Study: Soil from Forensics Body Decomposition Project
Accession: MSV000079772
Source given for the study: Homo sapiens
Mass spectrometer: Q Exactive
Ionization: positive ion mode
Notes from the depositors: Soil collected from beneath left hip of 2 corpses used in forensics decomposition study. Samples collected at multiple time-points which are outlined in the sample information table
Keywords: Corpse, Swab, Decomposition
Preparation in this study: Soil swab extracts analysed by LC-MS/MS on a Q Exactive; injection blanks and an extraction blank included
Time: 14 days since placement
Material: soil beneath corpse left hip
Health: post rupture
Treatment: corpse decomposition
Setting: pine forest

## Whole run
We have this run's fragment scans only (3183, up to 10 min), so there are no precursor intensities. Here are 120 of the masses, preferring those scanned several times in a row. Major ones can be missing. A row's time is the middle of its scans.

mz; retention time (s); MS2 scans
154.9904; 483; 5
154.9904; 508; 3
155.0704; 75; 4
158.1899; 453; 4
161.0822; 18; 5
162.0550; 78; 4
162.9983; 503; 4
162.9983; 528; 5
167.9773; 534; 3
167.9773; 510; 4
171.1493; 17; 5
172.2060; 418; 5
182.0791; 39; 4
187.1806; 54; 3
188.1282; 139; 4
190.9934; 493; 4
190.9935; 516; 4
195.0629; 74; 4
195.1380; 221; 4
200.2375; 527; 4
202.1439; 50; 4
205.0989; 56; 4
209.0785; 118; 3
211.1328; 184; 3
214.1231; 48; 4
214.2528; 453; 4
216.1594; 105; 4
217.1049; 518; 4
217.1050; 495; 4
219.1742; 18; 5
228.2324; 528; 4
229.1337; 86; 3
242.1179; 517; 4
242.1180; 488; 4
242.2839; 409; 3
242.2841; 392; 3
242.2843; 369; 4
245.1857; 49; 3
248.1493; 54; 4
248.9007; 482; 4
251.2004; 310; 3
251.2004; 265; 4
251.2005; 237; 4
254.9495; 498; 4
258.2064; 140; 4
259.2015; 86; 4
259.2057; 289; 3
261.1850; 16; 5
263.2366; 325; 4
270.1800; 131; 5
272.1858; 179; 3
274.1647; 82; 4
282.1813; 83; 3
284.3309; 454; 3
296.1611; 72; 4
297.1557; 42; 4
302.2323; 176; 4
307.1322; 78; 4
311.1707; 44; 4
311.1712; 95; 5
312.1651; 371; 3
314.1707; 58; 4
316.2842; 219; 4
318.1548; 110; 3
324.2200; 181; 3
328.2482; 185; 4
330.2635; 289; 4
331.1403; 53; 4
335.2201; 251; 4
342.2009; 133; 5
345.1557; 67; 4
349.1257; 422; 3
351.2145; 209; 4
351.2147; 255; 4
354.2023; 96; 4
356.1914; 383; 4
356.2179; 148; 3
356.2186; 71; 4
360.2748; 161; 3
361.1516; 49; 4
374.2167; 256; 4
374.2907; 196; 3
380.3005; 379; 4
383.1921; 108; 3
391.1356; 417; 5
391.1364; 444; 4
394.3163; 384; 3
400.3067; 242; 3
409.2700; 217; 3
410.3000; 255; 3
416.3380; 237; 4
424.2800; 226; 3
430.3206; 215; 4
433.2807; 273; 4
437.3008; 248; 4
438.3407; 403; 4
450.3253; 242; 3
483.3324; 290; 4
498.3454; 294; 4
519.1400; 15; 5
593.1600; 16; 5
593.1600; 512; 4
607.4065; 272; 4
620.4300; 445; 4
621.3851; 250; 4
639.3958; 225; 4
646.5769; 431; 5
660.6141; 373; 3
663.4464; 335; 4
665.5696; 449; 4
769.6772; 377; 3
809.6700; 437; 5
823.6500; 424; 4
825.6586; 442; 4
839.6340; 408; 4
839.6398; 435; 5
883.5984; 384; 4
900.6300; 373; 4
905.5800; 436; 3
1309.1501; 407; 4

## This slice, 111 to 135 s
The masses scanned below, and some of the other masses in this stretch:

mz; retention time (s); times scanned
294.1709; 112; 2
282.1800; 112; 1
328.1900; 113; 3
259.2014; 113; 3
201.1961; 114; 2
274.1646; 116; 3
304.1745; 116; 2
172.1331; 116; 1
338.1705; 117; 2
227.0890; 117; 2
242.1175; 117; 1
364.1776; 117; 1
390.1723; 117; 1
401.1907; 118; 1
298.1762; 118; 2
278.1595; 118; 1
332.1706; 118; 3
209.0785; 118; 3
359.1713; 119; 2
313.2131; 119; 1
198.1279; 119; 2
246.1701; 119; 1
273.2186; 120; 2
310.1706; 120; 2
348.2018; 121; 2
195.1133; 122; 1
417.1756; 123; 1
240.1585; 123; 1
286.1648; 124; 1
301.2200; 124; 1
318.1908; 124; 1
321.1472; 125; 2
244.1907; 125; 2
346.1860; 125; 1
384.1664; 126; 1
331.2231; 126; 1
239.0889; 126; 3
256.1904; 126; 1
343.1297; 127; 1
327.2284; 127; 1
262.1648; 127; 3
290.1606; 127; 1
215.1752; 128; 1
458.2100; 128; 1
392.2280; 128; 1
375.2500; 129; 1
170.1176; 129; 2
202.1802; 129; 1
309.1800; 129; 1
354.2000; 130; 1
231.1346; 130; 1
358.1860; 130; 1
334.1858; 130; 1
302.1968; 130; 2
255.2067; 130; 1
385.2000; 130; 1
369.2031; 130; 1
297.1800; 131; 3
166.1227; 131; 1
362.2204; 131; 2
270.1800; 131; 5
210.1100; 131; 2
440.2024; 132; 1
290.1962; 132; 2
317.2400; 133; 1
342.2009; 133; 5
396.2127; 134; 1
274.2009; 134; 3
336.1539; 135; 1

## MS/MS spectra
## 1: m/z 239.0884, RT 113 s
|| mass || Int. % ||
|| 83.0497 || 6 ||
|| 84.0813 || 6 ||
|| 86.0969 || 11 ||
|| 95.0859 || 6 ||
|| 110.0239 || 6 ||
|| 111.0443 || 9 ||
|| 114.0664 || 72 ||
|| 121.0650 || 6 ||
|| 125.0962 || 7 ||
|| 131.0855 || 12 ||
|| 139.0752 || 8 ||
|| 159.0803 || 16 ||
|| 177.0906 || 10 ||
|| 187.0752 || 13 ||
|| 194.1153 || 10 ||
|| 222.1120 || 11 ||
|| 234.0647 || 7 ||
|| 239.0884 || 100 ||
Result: By mass alone: 114.0664 C4H8N3O+, 111.0443 C6H7O2+, 95.0859 C7H11+, 83.0497 C5H7O+. No confident formula. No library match.

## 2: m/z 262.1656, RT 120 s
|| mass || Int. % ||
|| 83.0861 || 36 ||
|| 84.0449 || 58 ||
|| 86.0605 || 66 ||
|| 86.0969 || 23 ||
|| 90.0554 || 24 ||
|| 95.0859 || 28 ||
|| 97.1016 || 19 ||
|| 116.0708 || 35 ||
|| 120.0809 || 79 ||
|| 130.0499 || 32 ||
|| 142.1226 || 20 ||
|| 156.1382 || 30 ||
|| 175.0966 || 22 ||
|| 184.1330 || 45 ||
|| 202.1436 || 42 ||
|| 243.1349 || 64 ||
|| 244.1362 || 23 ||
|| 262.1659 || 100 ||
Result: Tentative composition C12H24NO5+. (p = 0.59).
Assigned peaks:
- 83.0861 C6H11+
- 84.0449 C4H6NO+
- 86.0605 C4H8NO+
- 86.0969 C5H12N+
- 90.0554 C3H8NO2+
- 95.0859 C7H11+
- 97.1016 C7H13+
- 116.0708 C5H10NO2+
- 120.0809 C8H10N+
- 130.0499 C5H8NO3+
- 142.1226 C8H16NO+
- 156.1382 C9H18NO+
- 175.0966 C8H15O4+ (C4H9NO lost)
- 184.1330 C10H18NO2+ (C2H6O3 lost)
- 202.1436 C10H20NO3+ (C2H4O2 lost)
- 262.1659 C12H24NO5+ (precursor)

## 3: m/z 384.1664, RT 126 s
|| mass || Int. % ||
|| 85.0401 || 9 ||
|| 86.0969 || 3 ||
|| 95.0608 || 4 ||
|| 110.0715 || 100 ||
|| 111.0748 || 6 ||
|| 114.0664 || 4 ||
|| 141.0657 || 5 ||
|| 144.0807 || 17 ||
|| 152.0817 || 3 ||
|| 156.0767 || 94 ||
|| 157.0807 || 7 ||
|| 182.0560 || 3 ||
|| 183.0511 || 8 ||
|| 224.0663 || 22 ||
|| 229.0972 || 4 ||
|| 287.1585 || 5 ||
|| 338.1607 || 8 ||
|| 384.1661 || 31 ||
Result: Likely formula C19H21N5O4 ([M+H]+, ion C19H22N5O4+). (p = 1.00).
Possible structures for C19H21N5O4 [M+H]+ (probability):
- O=C(CC(=O)NC(Cc1cnc[nH]1)C(=O)O)NCCc1c[nH]c2ccccc12 (in silico) 0.18
- something else 0.82
Assigned peaks:
- 85.0401 C3H5N2O+
- 95.0608 C5H7N2+
- 110.0715 C5H8N3+
- 141.0657 C6H9N2O2+
- 144.0807 C10H10N+
- 156.0767 C6H10N3O2+
- 183.0511 C6H7N4O3+
- 224.0663 C9H10N3O4+
- 338.1607 C18H20N5O2+ (CH2O2 lost)
- 384.1661 C19H22N5O4+ (precursor)

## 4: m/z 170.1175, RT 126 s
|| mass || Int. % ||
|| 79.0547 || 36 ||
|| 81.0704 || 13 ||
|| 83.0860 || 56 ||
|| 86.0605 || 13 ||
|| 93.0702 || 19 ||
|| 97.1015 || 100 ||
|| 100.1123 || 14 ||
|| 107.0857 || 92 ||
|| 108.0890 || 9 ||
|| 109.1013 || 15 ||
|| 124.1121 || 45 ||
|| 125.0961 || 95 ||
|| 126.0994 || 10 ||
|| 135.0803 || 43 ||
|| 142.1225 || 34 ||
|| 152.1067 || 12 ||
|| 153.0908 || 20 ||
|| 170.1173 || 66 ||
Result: The ion is C9H16NO2+. (p = 1.00).
Assigned peaks:
- 79.0547 C6H7+ (C3H9NO2 lost)
- 81.0704 C6H9+ (C3H7NO2 lost)
- 83.0860 C6H11+ (C3H5NO2 lost)
- 86.0605 C4H8NO+ (C5H8O lost)
- 93.0702 C7H9+ (C2H7NO2 lost)
- 97.1015 C7H13+ (C2H3NO2 lost)
- 100.1123 C6H14N+ (C3H2O2 lost)
- 107.0857 C8H11+ (CH5NO2 lost)
- 109.1013 C8H13+ (CH3NO2 lost)
- 124.1121 C8H14N+ (CH2O2 lost)
- 135.0803 C9H11O+ (H2O + NH3 lost)
- 142.1225 C8H16NO+ (CO lost)
- 152.1067 C9H14NO+ (H2O lost)
- 153.0908 C9H13O2+ (NH3 lost)
- 170.1173 C9H16NO2+ (precursor)

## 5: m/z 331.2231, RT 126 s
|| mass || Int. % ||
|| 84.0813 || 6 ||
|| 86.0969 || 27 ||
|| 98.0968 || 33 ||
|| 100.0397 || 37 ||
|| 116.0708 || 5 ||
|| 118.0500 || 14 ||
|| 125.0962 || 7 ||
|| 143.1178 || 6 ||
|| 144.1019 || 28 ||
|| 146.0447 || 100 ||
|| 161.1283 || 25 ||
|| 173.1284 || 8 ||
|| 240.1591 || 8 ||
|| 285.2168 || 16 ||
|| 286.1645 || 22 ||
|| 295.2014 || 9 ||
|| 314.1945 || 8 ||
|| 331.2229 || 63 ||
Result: Likely formula C16H30N2O5 ([M+H]+, ion C16H31N2O5+). (p = 0.80).
Possible structures for C16H30N2O5 [M+H]+ (probability):
- 9-[[(1S)-6-amino-1-carboxyhexyl]amino]-9-oxononanoic acid, NCCCCCC(NC(=O)CCCCCCCC(=O)O)C(=O)O 0.38
- something else 0.62
Assigned peaks:
- 84.0813 C5H10N+
- 86.0969 C5H12N+
- 98.0968 C6H12N+
- 100.0397 C4H6NO2+
- 116.0708 C5H10NO2+
- 118.0500 C4H8NO3+
- 143.1178 C7H15N2O+
- 144.1019 C7H14NO2+
- 146.0447 C5H8NO4+
- 161.1283 C7H17N2O2+
- 173.1284 C8H17N2O2+
- 240.1591 C13H22NO3+ (C3H9NO2 lost)
- 285.2168 C15H29N2O3+ (CH2O2 lost)
- 286.1645 C14H24NO5+ (C2H7N lost)
- 295.2014 C16H27N2O3+ (2 H2O lost)
- 331.2229 C16H31N2O5+ (precursor)

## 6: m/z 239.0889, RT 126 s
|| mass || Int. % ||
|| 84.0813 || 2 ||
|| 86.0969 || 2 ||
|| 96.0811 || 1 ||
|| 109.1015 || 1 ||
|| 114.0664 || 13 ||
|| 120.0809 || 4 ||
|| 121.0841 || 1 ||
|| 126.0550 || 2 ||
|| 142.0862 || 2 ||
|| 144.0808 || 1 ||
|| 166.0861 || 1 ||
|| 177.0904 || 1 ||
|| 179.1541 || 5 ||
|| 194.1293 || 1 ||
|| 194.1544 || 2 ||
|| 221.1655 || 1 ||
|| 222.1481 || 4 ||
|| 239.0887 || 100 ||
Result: By mass alone: 144.0808 C10H10N+, 120.0809 C8H10N+, 114.0664 C4H8N3O+, 109.1015 C8H13+, 96.0811 C6H10N+, 86.0969 C5H12N+, 84.0813 C5H10N+. No confident formula. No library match.

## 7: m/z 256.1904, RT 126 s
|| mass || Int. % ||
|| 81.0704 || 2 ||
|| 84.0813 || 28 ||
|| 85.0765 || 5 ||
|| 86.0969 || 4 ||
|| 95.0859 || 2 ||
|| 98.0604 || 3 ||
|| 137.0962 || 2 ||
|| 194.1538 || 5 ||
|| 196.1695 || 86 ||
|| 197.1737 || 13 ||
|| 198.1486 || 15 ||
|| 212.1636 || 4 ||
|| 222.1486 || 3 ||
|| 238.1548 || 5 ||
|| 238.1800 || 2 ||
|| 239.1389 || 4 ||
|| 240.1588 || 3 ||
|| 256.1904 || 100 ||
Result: The ion is C14H26NO3+. (p = 0.95).
Assigned peaks:
- 84.0813 C5H10N+
- 86.0969 C5H12N+
- 194.1538 C12H20NO+ (C2H6O2 lost)
- 196.1695 C12H22NO+ (C2H4O2 lost)
- 198.1486 C11H20NO2+ (C3H6O lost)
- 256.1904 C14H26NO3+ (precursor)

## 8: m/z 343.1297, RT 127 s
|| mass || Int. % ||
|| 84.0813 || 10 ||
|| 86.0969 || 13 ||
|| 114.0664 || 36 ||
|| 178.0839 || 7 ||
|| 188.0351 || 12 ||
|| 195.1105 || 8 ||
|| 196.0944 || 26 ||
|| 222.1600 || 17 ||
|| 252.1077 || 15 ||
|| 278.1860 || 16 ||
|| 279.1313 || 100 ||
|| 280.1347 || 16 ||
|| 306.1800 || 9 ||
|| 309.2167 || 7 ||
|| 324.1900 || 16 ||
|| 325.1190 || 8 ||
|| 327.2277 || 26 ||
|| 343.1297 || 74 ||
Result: By mass alone: 114.0664 C4H8N3O+, 86.0969 C5H12N+, 84.0813 C5H10N+. No confident formula. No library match.

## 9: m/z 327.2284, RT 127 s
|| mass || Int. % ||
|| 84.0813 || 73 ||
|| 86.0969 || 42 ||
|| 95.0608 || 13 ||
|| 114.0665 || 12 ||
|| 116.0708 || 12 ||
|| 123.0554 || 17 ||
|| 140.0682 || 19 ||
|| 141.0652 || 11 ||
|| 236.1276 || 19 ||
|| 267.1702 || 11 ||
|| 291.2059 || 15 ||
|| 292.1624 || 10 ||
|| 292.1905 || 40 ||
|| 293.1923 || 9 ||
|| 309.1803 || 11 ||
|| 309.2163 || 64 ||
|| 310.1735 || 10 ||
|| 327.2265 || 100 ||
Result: Tentative composition C17H31N2O4+. (p = 0.65).
Assigned peaks:
- 84.0813 C5H10N+
- 86.0969 C5H12N+
- 95.0608 C5H7N2+
- 116.0708 C5H10NO2+
- 123.0554 C6H7N2O+
- 141.0652 C6H9N2O2+
- 267.1702 C14H23N2O3+ (C3H8O lost)
- 292.1905 C17H26NO3+ (H2O + NH3 lost)
- 327.2265 C17H31N2O4+ (precursor)

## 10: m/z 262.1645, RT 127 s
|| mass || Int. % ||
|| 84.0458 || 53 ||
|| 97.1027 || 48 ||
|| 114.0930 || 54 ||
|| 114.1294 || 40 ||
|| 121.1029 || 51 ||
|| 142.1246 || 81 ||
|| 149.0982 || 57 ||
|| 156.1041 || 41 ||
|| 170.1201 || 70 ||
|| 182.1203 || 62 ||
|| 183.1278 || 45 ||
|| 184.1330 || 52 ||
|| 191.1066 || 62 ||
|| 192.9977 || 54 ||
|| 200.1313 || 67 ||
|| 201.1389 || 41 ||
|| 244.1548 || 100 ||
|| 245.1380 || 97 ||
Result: Mass differences fit NH3 to 245.1380, H2O to 244.1548. No confident formula. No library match.

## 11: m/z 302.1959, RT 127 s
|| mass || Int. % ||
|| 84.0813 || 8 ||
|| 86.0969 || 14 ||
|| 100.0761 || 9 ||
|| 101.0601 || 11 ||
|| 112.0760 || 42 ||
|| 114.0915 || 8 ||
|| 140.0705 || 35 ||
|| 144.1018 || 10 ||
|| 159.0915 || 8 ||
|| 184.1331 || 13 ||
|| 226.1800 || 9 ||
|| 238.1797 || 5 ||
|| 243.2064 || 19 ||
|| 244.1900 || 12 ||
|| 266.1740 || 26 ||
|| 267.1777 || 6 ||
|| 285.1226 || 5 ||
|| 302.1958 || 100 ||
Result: Likely formula C15H27NO5 ([M+H]+, ion C15H28NO5+). (p = 0.92).
Possible structures for C15H27NO5 [M+H]+ (probability):
- CC(C)C(NC(=O)CCCCCCCCC(=O)O)C(=O)O (in silico) 0.09
- O=C(O)CCCCCCCCCC(=O)NCCCC(=O)O (in silico) 0.06
- something else 0.85
Assigned peaks:
- 84.0813 C5H10N+
- 86.0969 C5H12N+
- 100.0761 C5H10NO+
- 101.0601 C5H9O2+
- 112.0760 C6H10NO+
- 114.0915 C6H12NO+
- 140.0705 C7H10NO2+
- 144.1018 C7H14NO2+
- 184.1331 C10H18NO2+
- 226.1800 C13H24NO2+ (C2H4O3 lost)
- 238.1797 C14H24NO2+ (CH2O2 + H2O lost)
- 302.1958 C15H28NO5+ (precursor)

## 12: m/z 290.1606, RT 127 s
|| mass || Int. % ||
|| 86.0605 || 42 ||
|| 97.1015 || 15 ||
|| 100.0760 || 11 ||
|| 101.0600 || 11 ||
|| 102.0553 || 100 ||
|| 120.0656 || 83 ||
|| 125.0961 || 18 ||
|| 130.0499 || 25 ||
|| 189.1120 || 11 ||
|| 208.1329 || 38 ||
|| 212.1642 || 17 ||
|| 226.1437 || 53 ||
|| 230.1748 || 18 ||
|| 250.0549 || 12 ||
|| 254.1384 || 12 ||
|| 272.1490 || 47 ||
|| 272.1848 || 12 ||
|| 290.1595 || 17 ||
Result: Tentative composition C13H24NO6+. (p = 0.71).
Assigned peaks:
- 86.0605 C4H8NO+
- 97.1015 C7H13+
- 100.0760 C5H10NO+
- 101.0600 C5H9O2+
- 102.0553 C4H8NO2+
- 120.0656 C4H10NO3+
- 130.0499 C5H8NO3+
- 189.1120 C9H17O4+
- 208.1329 C12H18NO2+
- 212.1642 C12H22NO2+ (CH2O4 lost)
- 226.1437 C12H20NO3+ (CH2O2 + H2O lost)
- 254.1384 C13H20NO4+ (2 H2O lost)
- 272.1490 C13H22NO5+ (H2O lost)
- 290.1595 C13H24NO6+ (precursor)

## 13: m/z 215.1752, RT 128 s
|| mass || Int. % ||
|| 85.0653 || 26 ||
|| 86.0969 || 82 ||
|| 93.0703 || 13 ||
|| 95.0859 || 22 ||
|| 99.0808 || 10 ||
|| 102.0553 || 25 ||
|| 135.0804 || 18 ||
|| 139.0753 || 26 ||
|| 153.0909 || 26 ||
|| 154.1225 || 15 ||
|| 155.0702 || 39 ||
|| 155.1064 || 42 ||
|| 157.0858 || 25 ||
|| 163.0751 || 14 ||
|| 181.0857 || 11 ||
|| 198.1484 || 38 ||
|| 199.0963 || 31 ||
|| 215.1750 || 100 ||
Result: Tentative composition C11H23N2O2+. (p = 0.83).
Assigned peaks:
- 85.0653 C5H9O+
- 86.0969 C5H12N+
- 93.0703 C7H9+
- 95.0859 C7H11+
- 99.0808 C6H11O+
- 102.0553 C4H8NO2+
- 154.1225 C9H16NO+ (C2H7NO lost)
- 155.1064 C9H15O2+ (C2H8N2 lost)
- 198.1484 C11H20NO2+ (NH3 lost)
- 215.1750 C11H23N2O2+ (precursor)

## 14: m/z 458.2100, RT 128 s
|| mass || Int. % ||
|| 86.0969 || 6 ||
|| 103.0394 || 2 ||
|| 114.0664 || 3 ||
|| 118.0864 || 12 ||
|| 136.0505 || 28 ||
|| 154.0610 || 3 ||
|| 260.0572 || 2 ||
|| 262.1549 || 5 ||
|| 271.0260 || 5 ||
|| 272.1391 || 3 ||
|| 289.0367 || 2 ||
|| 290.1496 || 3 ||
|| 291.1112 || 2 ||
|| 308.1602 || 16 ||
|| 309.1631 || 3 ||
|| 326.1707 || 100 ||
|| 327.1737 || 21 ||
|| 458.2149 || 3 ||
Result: By mass alone: 118.0864 C5H12NO2+, 86.0969 C5H12N+. No confident formula. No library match.

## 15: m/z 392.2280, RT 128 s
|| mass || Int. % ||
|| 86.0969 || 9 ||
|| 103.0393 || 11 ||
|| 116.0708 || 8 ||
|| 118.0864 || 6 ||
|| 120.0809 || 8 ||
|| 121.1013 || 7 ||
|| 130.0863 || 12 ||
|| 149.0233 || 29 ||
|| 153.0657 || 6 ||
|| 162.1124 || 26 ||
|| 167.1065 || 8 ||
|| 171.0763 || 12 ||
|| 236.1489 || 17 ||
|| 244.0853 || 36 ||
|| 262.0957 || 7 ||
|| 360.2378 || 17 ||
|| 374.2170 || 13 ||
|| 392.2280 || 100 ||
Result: By mass alone: 171.0763 C7H11N2O3+, 130.0863 C6H12NO2+, 120.0809 C8H10N+, 118.0864 C5H12NO2+, 116.0708 C5H10NO2+, 103.0393 C4H7O3+, 86.0969 C5H12N+. No confident formula. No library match.

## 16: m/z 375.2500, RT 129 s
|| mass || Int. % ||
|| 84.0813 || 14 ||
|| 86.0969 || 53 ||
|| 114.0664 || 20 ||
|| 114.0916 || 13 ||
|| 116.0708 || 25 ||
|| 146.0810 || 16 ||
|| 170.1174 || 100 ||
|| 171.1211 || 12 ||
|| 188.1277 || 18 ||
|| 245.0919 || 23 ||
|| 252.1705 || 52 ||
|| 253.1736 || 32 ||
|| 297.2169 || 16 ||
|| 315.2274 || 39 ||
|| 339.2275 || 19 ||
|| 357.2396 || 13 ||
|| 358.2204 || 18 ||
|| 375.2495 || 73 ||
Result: Mass differences fit H2O to 357.2396. By mass alone: 146.0810 C6H12NO3+, 116.0708 C5H10NO2+, 114.0916 C6H12NO+, 114.0664 C4H8N3O+, 86.0969 C5H12N+, 84.0813 C5H10N+. No confident formula. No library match.

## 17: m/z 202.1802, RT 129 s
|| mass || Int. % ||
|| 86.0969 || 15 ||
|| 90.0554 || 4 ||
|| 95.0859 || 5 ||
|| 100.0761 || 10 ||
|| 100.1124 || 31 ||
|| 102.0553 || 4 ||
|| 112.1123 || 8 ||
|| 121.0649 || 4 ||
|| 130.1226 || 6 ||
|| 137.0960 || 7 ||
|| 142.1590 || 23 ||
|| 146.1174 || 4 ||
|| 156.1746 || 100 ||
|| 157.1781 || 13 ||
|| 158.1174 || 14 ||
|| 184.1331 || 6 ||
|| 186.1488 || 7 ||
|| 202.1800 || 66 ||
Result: Likely formula C11H23NO2 ([M+H]+, ion C11H24NO2+). (p = 0.99).
Assigned peaks:
- 86.0969 C5H12N+
- 95.0859 C7H11+
- 100.0761 C5H10NO+
- 100.1124 C6H14N+
- 112.1123 C7H14N+ (C4H10O2 lost)
- 130.1226 C7H16NO+ (C4H8O lost)
- 142.1590 C9H20N+ (C2H4O2 lost)
- 156.1746 C10H22N+ (CH2O2 lost)
- 158.1174 C8H16NO2+ (C3H8 lost)
- 186.1488 C10H20NO2+ (CH4 lost)
- 202.1800 C11H24NO2+ (precursor)

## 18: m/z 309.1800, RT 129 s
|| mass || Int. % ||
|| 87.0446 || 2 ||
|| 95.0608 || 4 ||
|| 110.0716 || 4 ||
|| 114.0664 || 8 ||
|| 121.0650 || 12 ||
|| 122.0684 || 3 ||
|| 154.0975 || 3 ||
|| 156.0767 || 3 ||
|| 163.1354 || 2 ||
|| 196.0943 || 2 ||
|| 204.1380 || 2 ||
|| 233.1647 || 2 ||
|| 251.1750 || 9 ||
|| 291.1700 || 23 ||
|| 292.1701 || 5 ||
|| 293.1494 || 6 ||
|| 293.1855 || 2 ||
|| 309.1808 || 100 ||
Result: Tentative composition C16H25N2O4+. (p = 0.57).
Assigned peaks:
- 87.0446 C4H7O2+
- 95.0608 C5H7N2+
- 121.0650 C8H9O+
- 163.1354 C11H17N+•
- 204.1380 C13H18NO+
- 233.1647 C14H21N2O+ (C2H4O3 lost)
- 251.1750 C14H23N2O2+ (C2H2O2 lost)
- 291.1700 C16H23N2O3+ (H2O lost)
- 293.1494 C15H21N2O4+ (CH4 lost)
- 309.1808 C16H25N2O4+ (precursor)

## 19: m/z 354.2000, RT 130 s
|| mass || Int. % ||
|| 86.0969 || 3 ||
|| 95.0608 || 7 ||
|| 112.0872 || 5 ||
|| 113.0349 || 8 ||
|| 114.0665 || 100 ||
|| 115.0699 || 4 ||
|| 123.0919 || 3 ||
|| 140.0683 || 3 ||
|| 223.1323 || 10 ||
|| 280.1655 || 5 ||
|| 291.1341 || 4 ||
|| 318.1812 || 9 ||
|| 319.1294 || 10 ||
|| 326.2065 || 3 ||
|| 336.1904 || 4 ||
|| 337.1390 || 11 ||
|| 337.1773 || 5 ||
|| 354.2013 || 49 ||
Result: By mass alone: 114.0665 C4H8N3O+, 113.0349 C4H5N2O2+, 95.0608 C5H7N2+. Formula candidates: C15H29N3NaO5+ 0.08. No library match.

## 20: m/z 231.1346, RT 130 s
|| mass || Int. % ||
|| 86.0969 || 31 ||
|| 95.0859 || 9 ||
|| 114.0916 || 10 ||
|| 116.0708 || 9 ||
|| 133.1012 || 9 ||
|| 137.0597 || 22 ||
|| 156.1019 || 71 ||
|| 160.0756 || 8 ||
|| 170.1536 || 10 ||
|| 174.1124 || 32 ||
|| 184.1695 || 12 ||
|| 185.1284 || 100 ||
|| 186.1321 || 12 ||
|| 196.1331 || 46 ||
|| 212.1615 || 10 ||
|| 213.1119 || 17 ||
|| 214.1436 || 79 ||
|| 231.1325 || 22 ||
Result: Mass differences fit C2H5NO2 to 156.1019. By mass alone: 156.1019 C8H14NO2+, 116.0708 C5H10NO2+, 114.0916 C6H12NO+, 95.0859 C7H11+, 86.0969 C5H12N+. No confident formula. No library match.

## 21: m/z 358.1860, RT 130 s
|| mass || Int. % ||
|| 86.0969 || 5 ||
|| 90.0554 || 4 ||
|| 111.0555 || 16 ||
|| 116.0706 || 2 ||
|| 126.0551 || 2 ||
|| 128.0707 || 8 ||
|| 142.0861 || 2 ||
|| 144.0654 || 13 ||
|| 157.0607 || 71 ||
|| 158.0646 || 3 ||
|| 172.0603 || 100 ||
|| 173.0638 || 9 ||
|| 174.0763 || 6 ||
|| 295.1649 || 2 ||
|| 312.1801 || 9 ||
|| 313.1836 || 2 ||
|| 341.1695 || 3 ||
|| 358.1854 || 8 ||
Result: By mass alone: 157.0607 C6H9N2O3+, 144.0654 C6H10NO3+, 128.0707 C6H10NO2+, 111.0555 C5H7N2O+. No confident formula. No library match.

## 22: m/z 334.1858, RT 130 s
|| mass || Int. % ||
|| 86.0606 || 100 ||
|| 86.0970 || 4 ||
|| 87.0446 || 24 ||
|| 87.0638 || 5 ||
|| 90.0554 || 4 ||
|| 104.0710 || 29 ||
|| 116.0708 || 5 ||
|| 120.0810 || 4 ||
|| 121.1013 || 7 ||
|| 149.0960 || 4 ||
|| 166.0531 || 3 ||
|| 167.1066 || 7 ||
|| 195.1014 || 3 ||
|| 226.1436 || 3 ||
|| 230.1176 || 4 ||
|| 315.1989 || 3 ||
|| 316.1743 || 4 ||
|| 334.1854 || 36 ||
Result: Likely formula C15H27NO7 ([M+H]+, ion C15H28NO7+). (p = 0.92). Class: Carboxylic acids and derivatives.
Possible structures for C15H27NO7 [M+H]+ (probability):
- O=C(O)CCCNC(=O)CCCCCCCC(O)C(O)C(=O)O (in silico) 0.21
- something else 0.79
Assigned peaks:
- 86.0606 C4H8NO+
- 87.0446 C4H7O2+
- 90.0554 C3H8NO2+
- 104.0710 C4H10NO2+
- 116.0708 C5H10NO2+
- 167.1066 C10H15O2+
- 230.1176 C14H16NO2+
- 334.1854 C15H28NO7+ (precursor)

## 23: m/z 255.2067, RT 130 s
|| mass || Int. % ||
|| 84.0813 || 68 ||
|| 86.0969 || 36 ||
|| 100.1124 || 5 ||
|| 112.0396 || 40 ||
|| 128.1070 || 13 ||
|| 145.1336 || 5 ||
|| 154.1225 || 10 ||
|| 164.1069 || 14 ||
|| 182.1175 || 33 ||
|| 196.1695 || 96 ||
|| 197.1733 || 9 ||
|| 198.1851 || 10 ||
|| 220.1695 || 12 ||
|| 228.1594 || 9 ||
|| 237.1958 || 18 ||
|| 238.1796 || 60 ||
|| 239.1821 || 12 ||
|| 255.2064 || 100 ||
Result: Tentative composition C14H27N2O2+. (p = 0.63).
Assigned peaks:
- 84.0813 C5H10N+
- 86.0969 C5H12N+
- 100.1124 C6H14N+
- 112.0396 C5H6NO2+
- 128.1070 C7H14NO+
- 145.1336 C7H17N2O+
- 154.1225 C9H16NO+
- 182.1175 C10H16NO2+ (C4H11N lost)
- 196.1695 C12H22NO+ (C2H5NO lost)
- 198.1851 C12H24NO+ (C2H3NO lost)
- 220.1695 C14H22NO+ (H2O + NH3 lost)
- 237.1958 C14H25N2O+ (H2O lost)
- 238.1796 C14H24NO2+ (NH3 lost)
- 255.2064 C14H27N2O2+ (precursor)

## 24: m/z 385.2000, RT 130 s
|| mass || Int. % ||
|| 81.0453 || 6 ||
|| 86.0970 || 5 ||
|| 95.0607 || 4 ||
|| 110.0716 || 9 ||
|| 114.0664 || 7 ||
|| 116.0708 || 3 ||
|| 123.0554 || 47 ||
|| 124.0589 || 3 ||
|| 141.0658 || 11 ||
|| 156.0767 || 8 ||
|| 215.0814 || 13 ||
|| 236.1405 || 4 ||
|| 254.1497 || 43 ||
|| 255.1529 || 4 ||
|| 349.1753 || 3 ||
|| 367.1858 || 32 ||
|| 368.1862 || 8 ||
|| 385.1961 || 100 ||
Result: By mass alone: 156.0767 C6H10N3O2+, 141.0658 C6H9N2O2+, 123.0554 C6H7N2O+, 116.0708 C5H10NO2+, 114.0664 C4H8N3O+, 110.0716 C5H8N3+, 95.0607 C5H7N2+, 86.0970 C5H12N+, 81.0453 C4H5N2+. No confident formula. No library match.

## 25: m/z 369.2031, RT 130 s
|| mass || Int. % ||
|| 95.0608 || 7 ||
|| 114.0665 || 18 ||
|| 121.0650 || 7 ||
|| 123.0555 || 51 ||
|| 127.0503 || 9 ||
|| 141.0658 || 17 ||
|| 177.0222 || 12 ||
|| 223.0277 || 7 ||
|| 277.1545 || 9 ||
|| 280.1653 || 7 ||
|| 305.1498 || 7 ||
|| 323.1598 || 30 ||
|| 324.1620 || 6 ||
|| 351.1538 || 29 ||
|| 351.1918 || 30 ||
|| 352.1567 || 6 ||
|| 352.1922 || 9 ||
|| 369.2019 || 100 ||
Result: By mass alone: 141.0658 C6H9N2O2+, 127.0503 C5H7N2O2+, 123.0555 C6H7N2O+, 121.0650 C8H9O+, 114.0665 C4H8N3O+, 95.0608 C5H7N2+. No confident formula. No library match.

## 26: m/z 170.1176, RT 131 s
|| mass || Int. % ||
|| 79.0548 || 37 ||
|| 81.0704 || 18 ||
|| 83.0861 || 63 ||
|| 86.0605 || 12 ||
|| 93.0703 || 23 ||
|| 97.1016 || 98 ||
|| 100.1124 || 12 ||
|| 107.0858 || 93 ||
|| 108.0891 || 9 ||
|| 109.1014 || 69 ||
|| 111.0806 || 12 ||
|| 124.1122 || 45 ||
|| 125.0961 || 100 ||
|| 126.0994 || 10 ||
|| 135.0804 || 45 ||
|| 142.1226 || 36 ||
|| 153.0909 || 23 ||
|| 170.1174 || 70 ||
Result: The ion is C9H16NO2+. (p = 1.00).
Assigned peaks:
- 79.0548 C6H7+ (C3H9NO2 lost)
- 81.0704 C6H9+ (C3H7NO2 lost)
- 83.0861 C6H11+ (C3H5NO2 lost)
- 86.0605 C4H8NO+ (C5H8O lost)
- 93.0703 C7H9+ (C2H7NO2 lost)
- 97.1016 C7H13+ (C2H3NO2 lost)
- 100.1124 C6H14N+ (C3H2O2 lost)
- 107.0858 C8H11+ (CH5NO2 lost)
- 109.1014 C8H13+ (CH3NO2 lost)
- 111.0806 C7H11O+ (C2H5NO lost)
- 124.1122 C8H14N+ (CH2O2 lost)
- 135.0804 C9H11O+ (H2O + NH3 lost)
- 142.1226 C8H16NO+ (CO lost)
- 153.0909 C9H13O2+ (NH3 lost)
- 170.1174 C9H16NO2+ (precursor)

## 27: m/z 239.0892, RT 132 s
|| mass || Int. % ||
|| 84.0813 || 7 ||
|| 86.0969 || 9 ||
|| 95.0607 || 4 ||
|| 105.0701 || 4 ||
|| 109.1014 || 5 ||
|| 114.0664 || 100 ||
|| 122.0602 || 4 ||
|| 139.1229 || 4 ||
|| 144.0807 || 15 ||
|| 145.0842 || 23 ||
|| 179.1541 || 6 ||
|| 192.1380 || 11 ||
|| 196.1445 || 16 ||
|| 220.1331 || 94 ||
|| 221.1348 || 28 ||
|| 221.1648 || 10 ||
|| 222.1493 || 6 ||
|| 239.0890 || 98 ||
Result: By mass alone: 144.0807 C10H10N+, 114.0664 C4H8N3O+, 109.1014 C8H13+, 86.0969 C5H12N+, 84.0813 C5H10N+. No confident formula. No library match.

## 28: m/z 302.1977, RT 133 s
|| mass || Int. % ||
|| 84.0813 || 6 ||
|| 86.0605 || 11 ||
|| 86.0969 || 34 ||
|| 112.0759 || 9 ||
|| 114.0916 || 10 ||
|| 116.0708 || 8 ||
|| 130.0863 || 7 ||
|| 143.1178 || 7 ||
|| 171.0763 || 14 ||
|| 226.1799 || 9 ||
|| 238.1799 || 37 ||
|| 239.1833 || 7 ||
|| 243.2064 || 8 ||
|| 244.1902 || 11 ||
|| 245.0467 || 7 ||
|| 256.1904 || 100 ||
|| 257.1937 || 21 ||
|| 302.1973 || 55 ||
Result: By mass alone: 130.0863 C6H12NO2+, 116.0708 C5H10NO2+, 114.0916 C6H12NO+, 112.0759 C6H10NO+, 86.0969 C5H12N+, 86.0605 C4H8NO+, 84.0813 C5H10N+. No confident formula. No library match.

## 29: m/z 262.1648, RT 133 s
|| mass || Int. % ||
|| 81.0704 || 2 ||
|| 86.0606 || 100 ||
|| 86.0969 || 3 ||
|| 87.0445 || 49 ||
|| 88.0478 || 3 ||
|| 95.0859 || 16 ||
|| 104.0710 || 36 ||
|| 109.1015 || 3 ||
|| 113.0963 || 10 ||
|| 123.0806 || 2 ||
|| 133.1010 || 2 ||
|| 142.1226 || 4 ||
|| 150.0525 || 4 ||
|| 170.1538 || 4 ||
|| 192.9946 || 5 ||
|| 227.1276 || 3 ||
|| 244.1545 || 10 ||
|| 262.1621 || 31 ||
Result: Likely formula C12H23NO5 ([M+H]+, ion C12H24NO5+). (p = 0.72).
Possible structures for C12H23NO5 [M+H]+ (probability):
- O=C(O)CCCNC(=O)C(O)CCCCCCO (in silico) 0.11
- something else 0.89
Assigned peaks:
- 86.0606 C4H8NO+
- 87.0445 C4H7O2+
- 95.0859 C7H11+
- 104.0710 C4H10NO2+
- 113.0963 C7H13O+
- 142.1226 C8H16NO+
- 170.1538 C10H20NO+ (C2H4O4 lost)
- 244.1545 C12H22NO4+ (H2O lost)

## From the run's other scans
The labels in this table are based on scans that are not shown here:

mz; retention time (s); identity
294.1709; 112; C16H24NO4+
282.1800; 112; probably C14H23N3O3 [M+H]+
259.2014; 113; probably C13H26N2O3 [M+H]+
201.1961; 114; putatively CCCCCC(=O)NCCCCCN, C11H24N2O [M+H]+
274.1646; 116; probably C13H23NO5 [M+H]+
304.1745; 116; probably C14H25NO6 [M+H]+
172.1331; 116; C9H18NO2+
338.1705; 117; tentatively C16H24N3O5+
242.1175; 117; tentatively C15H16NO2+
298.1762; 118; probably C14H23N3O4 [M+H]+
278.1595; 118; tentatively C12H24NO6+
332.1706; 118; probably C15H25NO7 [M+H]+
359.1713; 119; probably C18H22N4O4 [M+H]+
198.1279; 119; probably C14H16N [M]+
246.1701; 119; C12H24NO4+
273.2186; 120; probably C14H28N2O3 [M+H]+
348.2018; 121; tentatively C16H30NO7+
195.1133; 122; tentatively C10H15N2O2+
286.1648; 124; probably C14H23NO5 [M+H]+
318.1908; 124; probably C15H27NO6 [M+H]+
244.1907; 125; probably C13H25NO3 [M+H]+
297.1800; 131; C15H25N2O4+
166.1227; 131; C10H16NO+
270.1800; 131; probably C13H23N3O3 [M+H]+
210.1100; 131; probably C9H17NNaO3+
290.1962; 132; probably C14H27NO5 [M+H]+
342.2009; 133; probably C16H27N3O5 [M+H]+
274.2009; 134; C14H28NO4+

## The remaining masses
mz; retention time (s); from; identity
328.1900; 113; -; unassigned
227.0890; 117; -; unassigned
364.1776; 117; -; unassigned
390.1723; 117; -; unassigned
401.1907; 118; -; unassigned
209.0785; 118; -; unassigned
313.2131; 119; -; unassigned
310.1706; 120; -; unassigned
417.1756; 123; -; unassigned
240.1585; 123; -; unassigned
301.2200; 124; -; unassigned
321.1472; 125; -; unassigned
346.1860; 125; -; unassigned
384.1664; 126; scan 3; probably C19H21N5O4 [M+H]+
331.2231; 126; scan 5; probably C16H30N2O5 [M+H]+
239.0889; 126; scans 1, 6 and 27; unassigned
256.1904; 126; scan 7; C14H26NO3+
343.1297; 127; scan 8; unassigned
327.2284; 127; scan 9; tentatively C17H31N2O4+
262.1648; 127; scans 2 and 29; probably C12H23NO5 [M+H]+
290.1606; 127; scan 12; tentatively C13H24NO6+
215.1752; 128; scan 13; tentatively C11H23N2O2+
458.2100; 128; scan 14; unassigned
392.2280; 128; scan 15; unassigned
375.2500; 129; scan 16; unassigned
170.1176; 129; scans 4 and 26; C9H16NO2+
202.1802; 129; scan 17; probably C11H23NO2 [M+H]+
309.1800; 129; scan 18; tentatively C16H25N2O4+
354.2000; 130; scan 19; unassigned
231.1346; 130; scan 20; unassigned
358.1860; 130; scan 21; unassigned
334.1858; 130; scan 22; probably C15H27NO7 [M+H]+
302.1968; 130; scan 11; probably C15H27NO5 [M+H]+
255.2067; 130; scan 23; tentatively C14H27N2O2+
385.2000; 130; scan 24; unassigned
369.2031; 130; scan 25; unassigned
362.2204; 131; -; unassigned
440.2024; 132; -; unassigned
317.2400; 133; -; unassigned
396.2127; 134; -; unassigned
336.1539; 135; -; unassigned